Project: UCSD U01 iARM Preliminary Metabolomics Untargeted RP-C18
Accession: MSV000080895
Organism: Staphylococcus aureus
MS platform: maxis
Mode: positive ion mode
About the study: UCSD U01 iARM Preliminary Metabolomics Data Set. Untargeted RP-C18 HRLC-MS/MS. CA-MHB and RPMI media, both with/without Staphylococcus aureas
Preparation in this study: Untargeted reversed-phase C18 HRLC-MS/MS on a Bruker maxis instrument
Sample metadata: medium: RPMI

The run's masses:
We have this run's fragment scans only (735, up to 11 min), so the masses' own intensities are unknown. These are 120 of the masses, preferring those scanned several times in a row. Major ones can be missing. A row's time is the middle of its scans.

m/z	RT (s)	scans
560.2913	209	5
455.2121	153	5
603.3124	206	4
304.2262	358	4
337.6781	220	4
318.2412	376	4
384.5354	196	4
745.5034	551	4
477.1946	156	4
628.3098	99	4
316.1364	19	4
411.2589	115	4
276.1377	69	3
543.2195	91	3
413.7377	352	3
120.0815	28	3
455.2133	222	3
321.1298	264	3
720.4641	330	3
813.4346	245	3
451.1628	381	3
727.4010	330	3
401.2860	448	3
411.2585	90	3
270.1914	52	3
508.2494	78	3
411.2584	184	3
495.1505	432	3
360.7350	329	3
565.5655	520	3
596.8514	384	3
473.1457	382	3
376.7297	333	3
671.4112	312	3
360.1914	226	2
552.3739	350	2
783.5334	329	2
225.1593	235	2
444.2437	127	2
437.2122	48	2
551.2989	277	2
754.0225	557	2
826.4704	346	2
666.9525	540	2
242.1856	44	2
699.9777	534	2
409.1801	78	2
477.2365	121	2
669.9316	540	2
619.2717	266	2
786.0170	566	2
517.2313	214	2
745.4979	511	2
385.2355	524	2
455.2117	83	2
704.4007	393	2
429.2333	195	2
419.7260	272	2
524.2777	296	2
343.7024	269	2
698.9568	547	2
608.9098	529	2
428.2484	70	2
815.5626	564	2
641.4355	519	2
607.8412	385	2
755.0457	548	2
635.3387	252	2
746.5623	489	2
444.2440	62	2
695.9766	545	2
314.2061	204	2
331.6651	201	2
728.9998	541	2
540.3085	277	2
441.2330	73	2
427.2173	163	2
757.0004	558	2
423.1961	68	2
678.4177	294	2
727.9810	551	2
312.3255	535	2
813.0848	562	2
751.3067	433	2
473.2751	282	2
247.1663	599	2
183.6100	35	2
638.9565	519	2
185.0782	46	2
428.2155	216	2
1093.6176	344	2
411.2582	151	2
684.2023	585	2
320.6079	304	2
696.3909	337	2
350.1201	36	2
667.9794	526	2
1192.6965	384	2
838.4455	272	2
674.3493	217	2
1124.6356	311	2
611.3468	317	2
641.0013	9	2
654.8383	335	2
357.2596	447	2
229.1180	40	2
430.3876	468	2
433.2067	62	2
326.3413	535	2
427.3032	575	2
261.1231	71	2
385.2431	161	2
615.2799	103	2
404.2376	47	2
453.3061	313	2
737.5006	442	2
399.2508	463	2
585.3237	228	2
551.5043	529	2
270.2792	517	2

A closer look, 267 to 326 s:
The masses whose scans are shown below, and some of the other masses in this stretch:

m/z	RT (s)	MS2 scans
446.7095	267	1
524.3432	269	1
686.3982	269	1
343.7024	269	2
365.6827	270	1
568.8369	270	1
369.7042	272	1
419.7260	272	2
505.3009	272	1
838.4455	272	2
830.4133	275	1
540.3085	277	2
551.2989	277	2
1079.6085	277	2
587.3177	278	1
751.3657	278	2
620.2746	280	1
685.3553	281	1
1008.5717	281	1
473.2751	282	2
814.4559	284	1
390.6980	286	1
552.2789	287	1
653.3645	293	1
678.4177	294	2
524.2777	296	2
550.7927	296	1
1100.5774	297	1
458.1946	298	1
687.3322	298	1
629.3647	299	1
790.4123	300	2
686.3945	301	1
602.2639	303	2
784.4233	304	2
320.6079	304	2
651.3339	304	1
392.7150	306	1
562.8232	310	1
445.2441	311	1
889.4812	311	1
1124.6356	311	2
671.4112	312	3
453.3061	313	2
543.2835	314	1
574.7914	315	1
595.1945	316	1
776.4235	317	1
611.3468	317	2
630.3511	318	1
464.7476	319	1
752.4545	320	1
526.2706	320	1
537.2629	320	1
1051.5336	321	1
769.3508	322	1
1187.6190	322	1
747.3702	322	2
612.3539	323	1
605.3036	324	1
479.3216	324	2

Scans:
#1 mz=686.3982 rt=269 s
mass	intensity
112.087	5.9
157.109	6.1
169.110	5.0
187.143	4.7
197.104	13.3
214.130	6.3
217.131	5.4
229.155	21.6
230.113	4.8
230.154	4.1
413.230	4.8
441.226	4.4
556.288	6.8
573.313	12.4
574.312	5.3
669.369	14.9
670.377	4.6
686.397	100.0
Tentatively CCC(C)C(NC(=O)C1CCCN1C(=O)C(Cc1ccccc1)NC(=O)C1CCCN1C(=O)CNC(=O)C(N)CCCNC(=N)N)C(=O)O or a related isomer (C33H51N9O7, [M+H]+). Confidence 0.60. Likely class: Polypeptides.
Peaks:
112.087 C5H10N3+
157.109 C6H13N4O+
169.110 C7H13N4O+
214.130 C8H16N5O2+
217.131 C8H17N4O3+
230.154 C15H20NO+
573.313 C27H41N8O6+
669.369 C33H49N8O7+
670.377 C32H48N9O7+
686.397 precursor

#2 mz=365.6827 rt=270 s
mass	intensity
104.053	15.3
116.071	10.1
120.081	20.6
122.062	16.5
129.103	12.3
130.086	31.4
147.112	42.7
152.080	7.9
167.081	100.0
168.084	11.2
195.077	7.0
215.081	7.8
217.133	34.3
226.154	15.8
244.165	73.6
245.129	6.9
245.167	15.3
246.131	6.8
By mass alone: 116.071 C5H10NO2+.

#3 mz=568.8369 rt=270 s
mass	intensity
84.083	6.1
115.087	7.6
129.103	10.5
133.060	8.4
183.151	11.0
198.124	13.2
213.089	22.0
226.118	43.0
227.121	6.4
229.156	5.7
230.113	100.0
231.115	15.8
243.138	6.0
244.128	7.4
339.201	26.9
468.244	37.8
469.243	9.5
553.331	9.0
By mass alone: 115.087 C5H11N2O+, 84.083 C5H10N+.

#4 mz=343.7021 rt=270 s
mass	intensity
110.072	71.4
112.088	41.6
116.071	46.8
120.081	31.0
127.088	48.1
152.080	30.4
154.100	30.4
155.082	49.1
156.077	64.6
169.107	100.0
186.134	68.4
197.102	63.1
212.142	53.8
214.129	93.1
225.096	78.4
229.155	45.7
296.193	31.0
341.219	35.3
By mass alone: 116.071 C5H10NO2+.

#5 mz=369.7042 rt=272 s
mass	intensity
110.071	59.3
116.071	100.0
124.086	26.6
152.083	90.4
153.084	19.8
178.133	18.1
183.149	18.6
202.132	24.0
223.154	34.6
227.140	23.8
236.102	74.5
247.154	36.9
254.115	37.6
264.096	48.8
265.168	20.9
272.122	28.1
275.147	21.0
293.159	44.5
By mass alone: 116.071 C5H10NO2+.

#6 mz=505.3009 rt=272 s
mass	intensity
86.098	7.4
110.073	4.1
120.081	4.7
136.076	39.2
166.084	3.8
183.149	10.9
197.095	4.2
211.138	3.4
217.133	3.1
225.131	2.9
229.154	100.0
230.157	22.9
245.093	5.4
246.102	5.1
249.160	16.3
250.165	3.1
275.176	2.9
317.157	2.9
Tentatively CCC(C)C(NC(=O)C1CCCN1C(=O)C(NC(=O)C(N)Cc1ccc(O)cc1)C(C)CC)C(=O)O or a related isomer (C26H40N4O6, [M+H]+). Confidence 0.52.
Chance of each structure for C26H40N4O6 [M+H]+:
CCC(C)C(NC(=O)C1CCCN1C(=O)C(NC(=O)C(N)Cc1ccc(O)cc1)C(C)CC)C(=O)O 38%
CCC(C)C(NC(=O)C1CCCN1C(=O)C(CC(C)C)NC(=O)C(N)Cc1ccc(O)cc1)C(=O)O (in silico) 3%
CCC(C)C(NC(=O)C(N)Cc1ccc(O)cc1)C(=O)N1CCCC1C(=O)NC(CC(C)C)C(=O)O (in silico) 3%
none of these 56%
Peaks:
86.098 C5H12N+
110.073 C5H8N3+
120.081 C8H10N+
136.076 C8H10NO+
183.149 C10H19N2O+
229.154 C11H21N2O3+
245.093 C13H13N2O3+
246.102 C16H12N3+
249.160 C14H21N2O2+

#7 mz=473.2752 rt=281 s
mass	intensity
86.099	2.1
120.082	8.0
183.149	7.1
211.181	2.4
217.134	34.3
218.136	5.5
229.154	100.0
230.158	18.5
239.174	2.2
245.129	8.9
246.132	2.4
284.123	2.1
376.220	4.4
Likely formula C25H36N4O5 ([M+H]+, ion C25H37N4O5+). Confidence 0.98. Likely class: Polypeptides.
Chance of each structure for C25H36N4O5 [M+H]+:
CCC(C)C(NC(=O)C1CCCN1C(=O)C(Cc1ccccc1)NC(=O)C1CCCN1)C(=O)O (in silico) 19%
CC(C)CC(NC(=O)C1CCCN1C(=O)C(Cc1ccccc1)NC(=O)C1CCCN1)C(=O)O (in silico) 3%
none of these 78%
Peaks:
120.082 C8H10N+
183.149 C10H19N2O+
217.134 C13H17N2O+
229.154 C11H21N2O3+
245.129 C14H17N2O2+
376.220 C20H30N3O4+

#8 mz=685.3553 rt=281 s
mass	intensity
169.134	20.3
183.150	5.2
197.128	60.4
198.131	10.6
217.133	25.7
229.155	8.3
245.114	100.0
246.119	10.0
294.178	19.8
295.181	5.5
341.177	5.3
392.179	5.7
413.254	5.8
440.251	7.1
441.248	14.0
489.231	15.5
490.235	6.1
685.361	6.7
Likely formula C34H48N6O9 ([M+H]+, ion C34H49N6O9+). Confidence 0.94.
Peaks:
169.134 C9H17N2O+
183.150 C10H19N2O+
217.133 C13H17N2O+
229.155 C11H21N2O3+
294.178 C10H24N5O5+
440.251 C20H34N5O6+
685.361 precursor

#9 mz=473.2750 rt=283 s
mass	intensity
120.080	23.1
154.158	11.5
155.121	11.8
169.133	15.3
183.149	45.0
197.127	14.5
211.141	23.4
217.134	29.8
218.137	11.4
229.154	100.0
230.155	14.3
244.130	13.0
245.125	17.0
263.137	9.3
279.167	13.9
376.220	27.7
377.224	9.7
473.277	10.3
Likely formula C25H36N4O5 ([M+H]+, ion C25H37N4O5+). Confidence 0.89.
Chance of each structure for C25H36N4O5 [M+H]+:
CCC(C)C(NC(=O)C1CCCN1C(=O)C(Cc1ccccc1)NC(=O)C1CCCN1)C(=O)O (in silico) 11%
CC(C)CC(NC(=O)C1CCCN1C(=O)C(Cc1ccccc1)NC(=O)C1CCCN1)C(=O)O (in silico) 6%
none of these 83%
Peaks:
120.080 C8H10N+
169.133 C9H17N2O+
183.149 C10H19N2O+
211.141 C6H19N4O4+
217.134 C13H17N2O+
229.154 C11H21N2O3+
244.130 C10H18N3O4+
245.125 C9H17N4O4+
279.167 C10H23N4O5+
376.220 C20H30N3O4+
473.277 precursor

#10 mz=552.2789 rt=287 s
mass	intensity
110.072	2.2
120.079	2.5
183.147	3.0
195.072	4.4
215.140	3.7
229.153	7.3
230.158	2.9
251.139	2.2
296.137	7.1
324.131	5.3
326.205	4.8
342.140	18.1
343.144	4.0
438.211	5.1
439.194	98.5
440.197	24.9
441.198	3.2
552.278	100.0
Likely formula C27H39N5O6 ([M+Na]+, ion C27H39N5NaO6+). Confidence 0.97. Likely class: Polypeptides.
Chance of each structure for C27H39N5O6 [M+Na]+:
CCC(C)C(NC(=O)C1CCCN1C(=O)C(Cc1ccccc1)NC(=O)C1CCCN1C(=O)CN)C(=O)O 48%
CC(C)CC(NC(=O)C1CCCN1C(=O)C(Cc1ccccc1)NC(=O)C1CCCN1C(=O)CN)C(=O)O 11%
none of these 41%
Peaks:
195.072 C4H11N4O5+
229.153 C9H22N2NaO3+
552.278 precursor

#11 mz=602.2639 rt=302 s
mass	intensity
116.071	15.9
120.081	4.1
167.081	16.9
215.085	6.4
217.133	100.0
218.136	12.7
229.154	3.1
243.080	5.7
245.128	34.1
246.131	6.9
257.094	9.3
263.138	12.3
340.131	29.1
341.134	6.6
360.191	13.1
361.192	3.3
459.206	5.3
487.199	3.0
Likely formula C29H39N5O7S ([M+H]+, ion C29H40N5O7S+). Confidence 0.98.
Chance of each structure for C29H39N5O7S [M+H]+:
CSCCC(NC(=O)C1CCC(=O)N1)C(=O)N1CCCC1C(=O)NC(Cc1ccccc1)C(=O)N1CCCC1C(=O)O (in silico) 22%
none of these 78%
Peaks:
116.071 C5H10NO2+
120.081 C8H10N+
167.081 C8H11N2O2+
217.133 C13H17N2O+

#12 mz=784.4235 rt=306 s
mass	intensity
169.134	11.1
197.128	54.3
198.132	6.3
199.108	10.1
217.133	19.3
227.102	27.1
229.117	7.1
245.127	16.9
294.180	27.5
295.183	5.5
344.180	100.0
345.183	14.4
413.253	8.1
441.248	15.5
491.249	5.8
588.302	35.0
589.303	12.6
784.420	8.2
Likely formula C39H57N7O10 ([M+H]+, ion C39H58N7O10+). Confidence 0.98. Likely class: Carboxylic acids and derivatives.
Chance of each structure for C39H57N7O10 [M+H]+:
CC(C)C(NC(=O)C(CCC(=O)O)NC(=O)C1CCCN1C(=O)C(Cc1ccccc1)NC(=O)C1CCCN1C(=O)C(NC(=O)C1CCCN1)C(C)C)C(=O)O (in silico) 7%
CC(C)C(N)C(=O)N1CCCC1C(=O)N1CCCC1C(=O)NC(Cc1ccccc1)C(=O)N1CCCC1C(=O)NC(CCC(=O)O)C(=O)NC(C(=O)O)C(C)C (in silico) 4%
none of these 89%
Peaks:
169.134 C9H17N2O+
197.128 C10H17N2O2+
199.108 C9H15N2O3+
784.420 precursor

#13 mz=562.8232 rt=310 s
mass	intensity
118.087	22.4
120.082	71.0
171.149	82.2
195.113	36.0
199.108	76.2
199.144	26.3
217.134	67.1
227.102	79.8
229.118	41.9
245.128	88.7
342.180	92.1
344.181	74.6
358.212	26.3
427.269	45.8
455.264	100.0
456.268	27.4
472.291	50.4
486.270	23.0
By mass alone: 118.087 C5H12NO2+.

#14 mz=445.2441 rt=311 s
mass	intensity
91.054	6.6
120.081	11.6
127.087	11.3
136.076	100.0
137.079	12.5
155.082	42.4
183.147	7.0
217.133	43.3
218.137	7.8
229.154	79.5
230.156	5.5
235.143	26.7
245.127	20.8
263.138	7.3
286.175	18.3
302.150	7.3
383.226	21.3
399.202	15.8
Precursor loses C2H6O to 399.202. Ranked ion formulas (unconfirmed): C23H33N4O5+ 0.09.

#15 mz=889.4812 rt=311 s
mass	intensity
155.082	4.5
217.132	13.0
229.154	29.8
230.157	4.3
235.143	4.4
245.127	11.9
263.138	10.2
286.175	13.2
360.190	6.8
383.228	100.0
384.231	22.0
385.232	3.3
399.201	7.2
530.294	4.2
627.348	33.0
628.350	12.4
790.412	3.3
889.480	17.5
Tentatively CCC(C)C(NC(=O)C1CCCN1C(=O)CNC(=O)C1CCCN1C(=O)C(Cc1ccccc1)NC(=O)C1CCCN1C(=O)C(Cc1ccc(O)cc1)NC(=O)C(N)C(C)C)C(=O)O or a related isomer (C46H64N8O10, [M+H]+). Confidence 0.51.
Chance of each structure for C46H64N8O10 [M+H]+:
CCC(C)C(NC(=O)C1CCCN1C(=O)CNC(=O)C1CCCN1C(=O)C(Cc1ccccc1)NC(=O)C1CCCN1C(=O)C(Cc1ccc(O)cc1)NC(=O)C(N)C(C)C)C(=O)O 38%
none of these 62%
Peaks:
155.082 C7H11N2O2+
889.480 precursor

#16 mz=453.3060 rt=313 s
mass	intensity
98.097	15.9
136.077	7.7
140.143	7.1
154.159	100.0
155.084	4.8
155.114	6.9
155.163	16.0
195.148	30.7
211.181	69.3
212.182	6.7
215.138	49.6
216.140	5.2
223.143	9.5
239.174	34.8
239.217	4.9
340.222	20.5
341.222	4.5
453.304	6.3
Likely formula C23H40N4O5 ([M+H]+, ion C23H41N4O5+). Confidence 0.74.
Peaks:
98.097 C6H12N+
136.077 C8H10NO+
140.143 C9H18N+
154.159 C10H20N+
155.084 C12H11+
195.148 C11H19N2O+
211.181 C12H23N2O+
215.138 C10H19N2O3+
340.222 C17H30N3O4+
453.304 precursor

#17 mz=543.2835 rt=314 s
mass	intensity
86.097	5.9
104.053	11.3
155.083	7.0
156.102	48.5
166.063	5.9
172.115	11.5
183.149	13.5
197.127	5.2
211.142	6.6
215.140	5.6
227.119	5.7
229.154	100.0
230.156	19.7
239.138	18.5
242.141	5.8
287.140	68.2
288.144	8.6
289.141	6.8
Ion formula probably C25H43N4O7S+. A better scan would help confirm this. Confidence 0.70.
Peaks:
86.097 C5H12N+
104.053 C4H10NS+
155.083 C7H11N2O2+
156.102 C8H14NO2+
166.063 C7H8N3O2+
172.115 C9H18NS+
183.149 C10H19N2O+
211.142 C6H19N4O4+
215.140 C10H19N2O3+
229.154 C11H21N2O3+
242.141 C12H20NO4+

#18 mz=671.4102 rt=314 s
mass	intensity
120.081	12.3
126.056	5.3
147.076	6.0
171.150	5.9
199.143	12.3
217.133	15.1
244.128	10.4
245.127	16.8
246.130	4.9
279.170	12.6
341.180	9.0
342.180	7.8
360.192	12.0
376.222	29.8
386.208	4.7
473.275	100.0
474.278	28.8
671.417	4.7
Tentatively CC(C)CC(NC(=O)C(Cc1ccccc1)NC(=O)C1CCCN1C(=O)C1CCCN1C(=O)C(NC(=O)C(N)C(C)C)C(C)C)C(=O)O or a related isomer (C35H54N6O7, [M+H]+). Confidence 0.55.
Peaks:
120.081 C8H10N+
126.056 C6H8NO2+
171.150 C9H19N2O+
217.133 C13H17N2O+
671.417 precursor

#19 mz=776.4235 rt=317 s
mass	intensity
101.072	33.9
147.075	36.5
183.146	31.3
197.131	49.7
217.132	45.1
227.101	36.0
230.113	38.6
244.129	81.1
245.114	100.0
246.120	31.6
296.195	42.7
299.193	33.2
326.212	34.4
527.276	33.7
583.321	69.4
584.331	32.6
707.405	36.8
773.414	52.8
By mass alone: 101.072 C4H9N2O+.

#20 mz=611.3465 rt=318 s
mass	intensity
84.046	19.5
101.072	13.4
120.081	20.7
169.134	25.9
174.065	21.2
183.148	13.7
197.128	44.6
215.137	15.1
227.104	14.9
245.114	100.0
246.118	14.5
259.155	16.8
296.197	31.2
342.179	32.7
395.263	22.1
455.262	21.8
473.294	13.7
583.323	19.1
By mass alone: 101.072 C4H9N2O+, 84.046 C4H6NO+.

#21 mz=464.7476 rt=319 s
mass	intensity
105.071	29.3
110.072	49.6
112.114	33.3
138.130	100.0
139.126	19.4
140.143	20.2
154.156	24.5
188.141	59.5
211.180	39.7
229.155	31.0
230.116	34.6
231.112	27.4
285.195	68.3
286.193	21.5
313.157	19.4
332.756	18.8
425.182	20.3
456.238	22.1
By mass alone: 140.143 C9H18N+, 138.130 C9H16N+, 112.114 C7H14N+.

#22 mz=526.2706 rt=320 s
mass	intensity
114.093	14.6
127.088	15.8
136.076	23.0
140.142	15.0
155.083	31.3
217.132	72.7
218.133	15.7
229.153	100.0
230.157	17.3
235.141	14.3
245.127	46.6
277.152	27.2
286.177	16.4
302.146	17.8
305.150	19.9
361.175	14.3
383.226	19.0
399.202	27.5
By mass alone: 140.142 C9H18N+.

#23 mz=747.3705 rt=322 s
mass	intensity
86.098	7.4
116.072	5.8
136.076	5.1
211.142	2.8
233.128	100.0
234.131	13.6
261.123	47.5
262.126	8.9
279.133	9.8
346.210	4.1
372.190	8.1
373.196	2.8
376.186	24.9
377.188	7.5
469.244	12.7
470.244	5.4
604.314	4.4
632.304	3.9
Likely formula C39H50N6O9 ([M+H]+, ion C39H51N6O9+). Confidence 0.96. Likely class: Polypeptides.
Peaks:
86.098 C5H12N+
116.072 C5H10NO2+
136.076 C8H10NO+
233.128 C13H17N2O2+

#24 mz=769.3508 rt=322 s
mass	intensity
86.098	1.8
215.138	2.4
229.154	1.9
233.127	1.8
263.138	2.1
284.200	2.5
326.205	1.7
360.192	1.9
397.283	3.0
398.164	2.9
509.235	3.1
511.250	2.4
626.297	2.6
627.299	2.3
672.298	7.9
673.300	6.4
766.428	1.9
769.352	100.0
Comes out with scan 23, and together they fit one molecule, C39H50N6O9, as [M+H]+ there and [M+Na]+ here. That would make the ion C39H50N6NaO9+.
Peaks:
86.098 C5H12N+
769.352 precursor

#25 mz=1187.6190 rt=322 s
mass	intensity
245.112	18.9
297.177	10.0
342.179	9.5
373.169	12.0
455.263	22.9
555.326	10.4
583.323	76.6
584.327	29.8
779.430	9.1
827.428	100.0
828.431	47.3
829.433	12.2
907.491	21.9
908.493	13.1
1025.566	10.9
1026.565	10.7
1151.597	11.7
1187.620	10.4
Precursor loses 2 H2O to 1151.597, C6H10O5 to 1025.566.

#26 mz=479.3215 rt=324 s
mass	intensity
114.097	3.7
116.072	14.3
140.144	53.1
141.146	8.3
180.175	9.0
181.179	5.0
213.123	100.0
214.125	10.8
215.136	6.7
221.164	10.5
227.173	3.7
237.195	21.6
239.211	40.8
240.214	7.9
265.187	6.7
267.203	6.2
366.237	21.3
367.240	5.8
Likely formula C25H42N4O5 ([M+H]+, ion C25H43N4O5+). Confidence 0.81.
Peaks:
116.072 C5H10NO2+
140.144 C9H18N+
180.175 C12H22N+
213.123 C10H17N2O3+
239.211 C14H27N2O+
265.187 C10H25N4O4+
267.203 C10H27N4O4+
366.237 C19H32N3O4+

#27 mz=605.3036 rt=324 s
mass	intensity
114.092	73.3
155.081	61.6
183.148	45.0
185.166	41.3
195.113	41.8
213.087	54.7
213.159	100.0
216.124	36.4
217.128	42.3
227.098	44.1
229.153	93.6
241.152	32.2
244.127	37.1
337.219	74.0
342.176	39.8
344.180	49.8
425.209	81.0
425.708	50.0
Unknown.

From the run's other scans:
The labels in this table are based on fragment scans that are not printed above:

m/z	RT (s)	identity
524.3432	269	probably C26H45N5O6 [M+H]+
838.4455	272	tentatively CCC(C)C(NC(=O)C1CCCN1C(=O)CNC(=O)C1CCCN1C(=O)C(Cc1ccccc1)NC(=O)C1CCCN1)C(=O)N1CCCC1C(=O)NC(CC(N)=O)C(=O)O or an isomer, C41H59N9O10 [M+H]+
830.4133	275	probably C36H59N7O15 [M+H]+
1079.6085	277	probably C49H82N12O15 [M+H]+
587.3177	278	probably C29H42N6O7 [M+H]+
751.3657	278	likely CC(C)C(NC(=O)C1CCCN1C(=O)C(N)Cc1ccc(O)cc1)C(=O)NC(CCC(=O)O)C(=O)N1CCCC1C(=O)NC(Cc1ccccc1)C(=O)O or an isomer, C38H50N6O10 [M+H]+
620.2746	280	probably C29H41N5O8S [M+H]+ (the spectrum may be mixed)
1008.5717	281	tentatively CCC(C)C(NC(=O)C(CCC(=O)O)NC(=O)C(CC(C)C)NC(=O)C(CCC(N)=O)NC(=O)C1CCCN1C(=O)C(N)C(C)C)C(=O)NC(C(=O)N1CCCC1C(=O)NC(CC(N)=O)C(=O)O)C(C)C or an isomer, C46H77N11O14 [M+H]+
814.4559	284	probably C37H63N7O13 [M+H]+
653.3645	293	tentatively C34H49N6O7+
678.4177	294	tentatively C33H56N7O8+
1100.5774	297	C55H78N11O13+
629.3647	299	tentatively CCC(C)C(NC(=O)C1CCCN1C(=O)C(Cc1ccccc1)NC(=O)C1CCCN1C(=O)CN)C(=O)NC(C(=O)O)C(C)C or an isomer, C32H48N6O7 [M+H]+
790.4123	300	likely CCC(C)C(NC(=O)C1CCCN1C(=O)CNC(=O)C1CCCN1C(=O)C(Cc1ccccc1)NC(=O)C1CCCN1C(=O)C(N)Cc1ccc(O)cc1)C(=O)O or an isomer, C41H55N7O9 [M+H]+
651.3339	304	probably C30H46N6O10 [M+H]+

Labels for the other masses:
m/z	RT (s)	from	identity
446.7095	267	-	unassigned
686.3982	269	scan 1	tentatively CCC(C)C(NC(=O)C1CCCN1C(=O)C(Cc1ccccc1)NC(=O)C1CCCN1C(=O)CNC(=O)C(N)CCCNC(=N)N)C(=O)O or an isomer, C33H51N9O7 [M+H]+
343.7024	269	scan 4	unassigned
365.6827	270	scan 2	unassigned
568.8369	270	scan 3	unassigned
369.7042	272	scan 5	unassigned
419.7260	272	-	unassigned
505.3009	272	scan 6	tentatively CCC(C)C(NC(=O)C1CCCN1C(=O)C(NC(=O)C(N)Cc1ccc(O)cc1)C(C)CC)C(=O)O or an isomer, C26H40N4O6 [M+H]+
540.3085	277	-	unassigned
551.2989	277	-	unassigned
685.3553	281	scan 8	probably C34H48N6O9 [M+H]+
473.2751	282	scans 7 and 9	probably C25H36N4O5 [M+H]+
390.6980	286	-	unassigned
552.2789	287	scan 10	probably C27H39N5O6 [M+Na]+
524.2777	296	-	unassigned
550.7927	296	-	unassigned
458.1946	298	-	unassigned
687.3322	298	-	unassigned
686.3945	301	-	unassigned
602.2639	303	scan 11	probably C29H39N5O7S [M+H]+
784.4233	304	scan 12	probably C39H57N7O10 [M+H]+
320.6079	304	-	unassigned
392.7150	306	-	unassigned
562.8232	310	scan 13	unassigned
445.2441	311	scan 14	unassigned
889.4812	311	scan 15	tentatively CCC(C)C(NC(=O)C1CCCN1C(=O)CNC(=O)C1CCCN1C(=O)C(Cc1ccccc1)NC(=O)C1CCCN1C(=O)C(Cc1ccc(O)cc1)NC(=O)C(N)C(C)C)C(=O)O or an isomer, C46H64N8O10 [M+H]+
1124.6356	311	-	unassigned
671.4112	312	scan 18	tentatively CC(C)CC(NC(=O)C(Cc1ccccc1)NC(=O)C1CCCN1C(=O)C1CCCN1C(=O)C(NC(=O)C(N)C(C)C)C(C)C)C(=O)O or an isomer, C35H54N6O7 [M+H]+
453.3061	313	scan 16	probably C23H40N4O5 [M+H]+
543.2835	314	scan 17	tentatively C25H43N4O7S+
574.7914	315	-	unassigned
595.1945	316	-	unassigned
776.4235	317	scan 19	unassigned
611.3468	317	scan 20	unassigned
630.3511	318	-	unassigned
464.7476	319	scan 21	unassigned
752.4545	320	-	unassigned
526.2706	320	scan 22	unassigned
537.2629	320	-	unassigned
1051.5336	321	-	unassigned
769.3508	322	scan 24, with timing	probably [M+Na]+ of the molecule that gives 747.3702 (C39H50N6O9)
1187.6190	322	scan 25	unassigned
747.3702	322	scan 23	probably C39H50N6O9 [M+H]+
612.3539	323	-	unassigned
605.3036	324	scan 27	unassigned
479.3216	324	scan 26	probably C25H42N4O5 [M+H]+

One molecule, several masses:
- At 322 s, 2 masses probably come from one molecule, C39H50N6O9: 747.3702 [M+H]+ and 769.3508 [M+Na]+.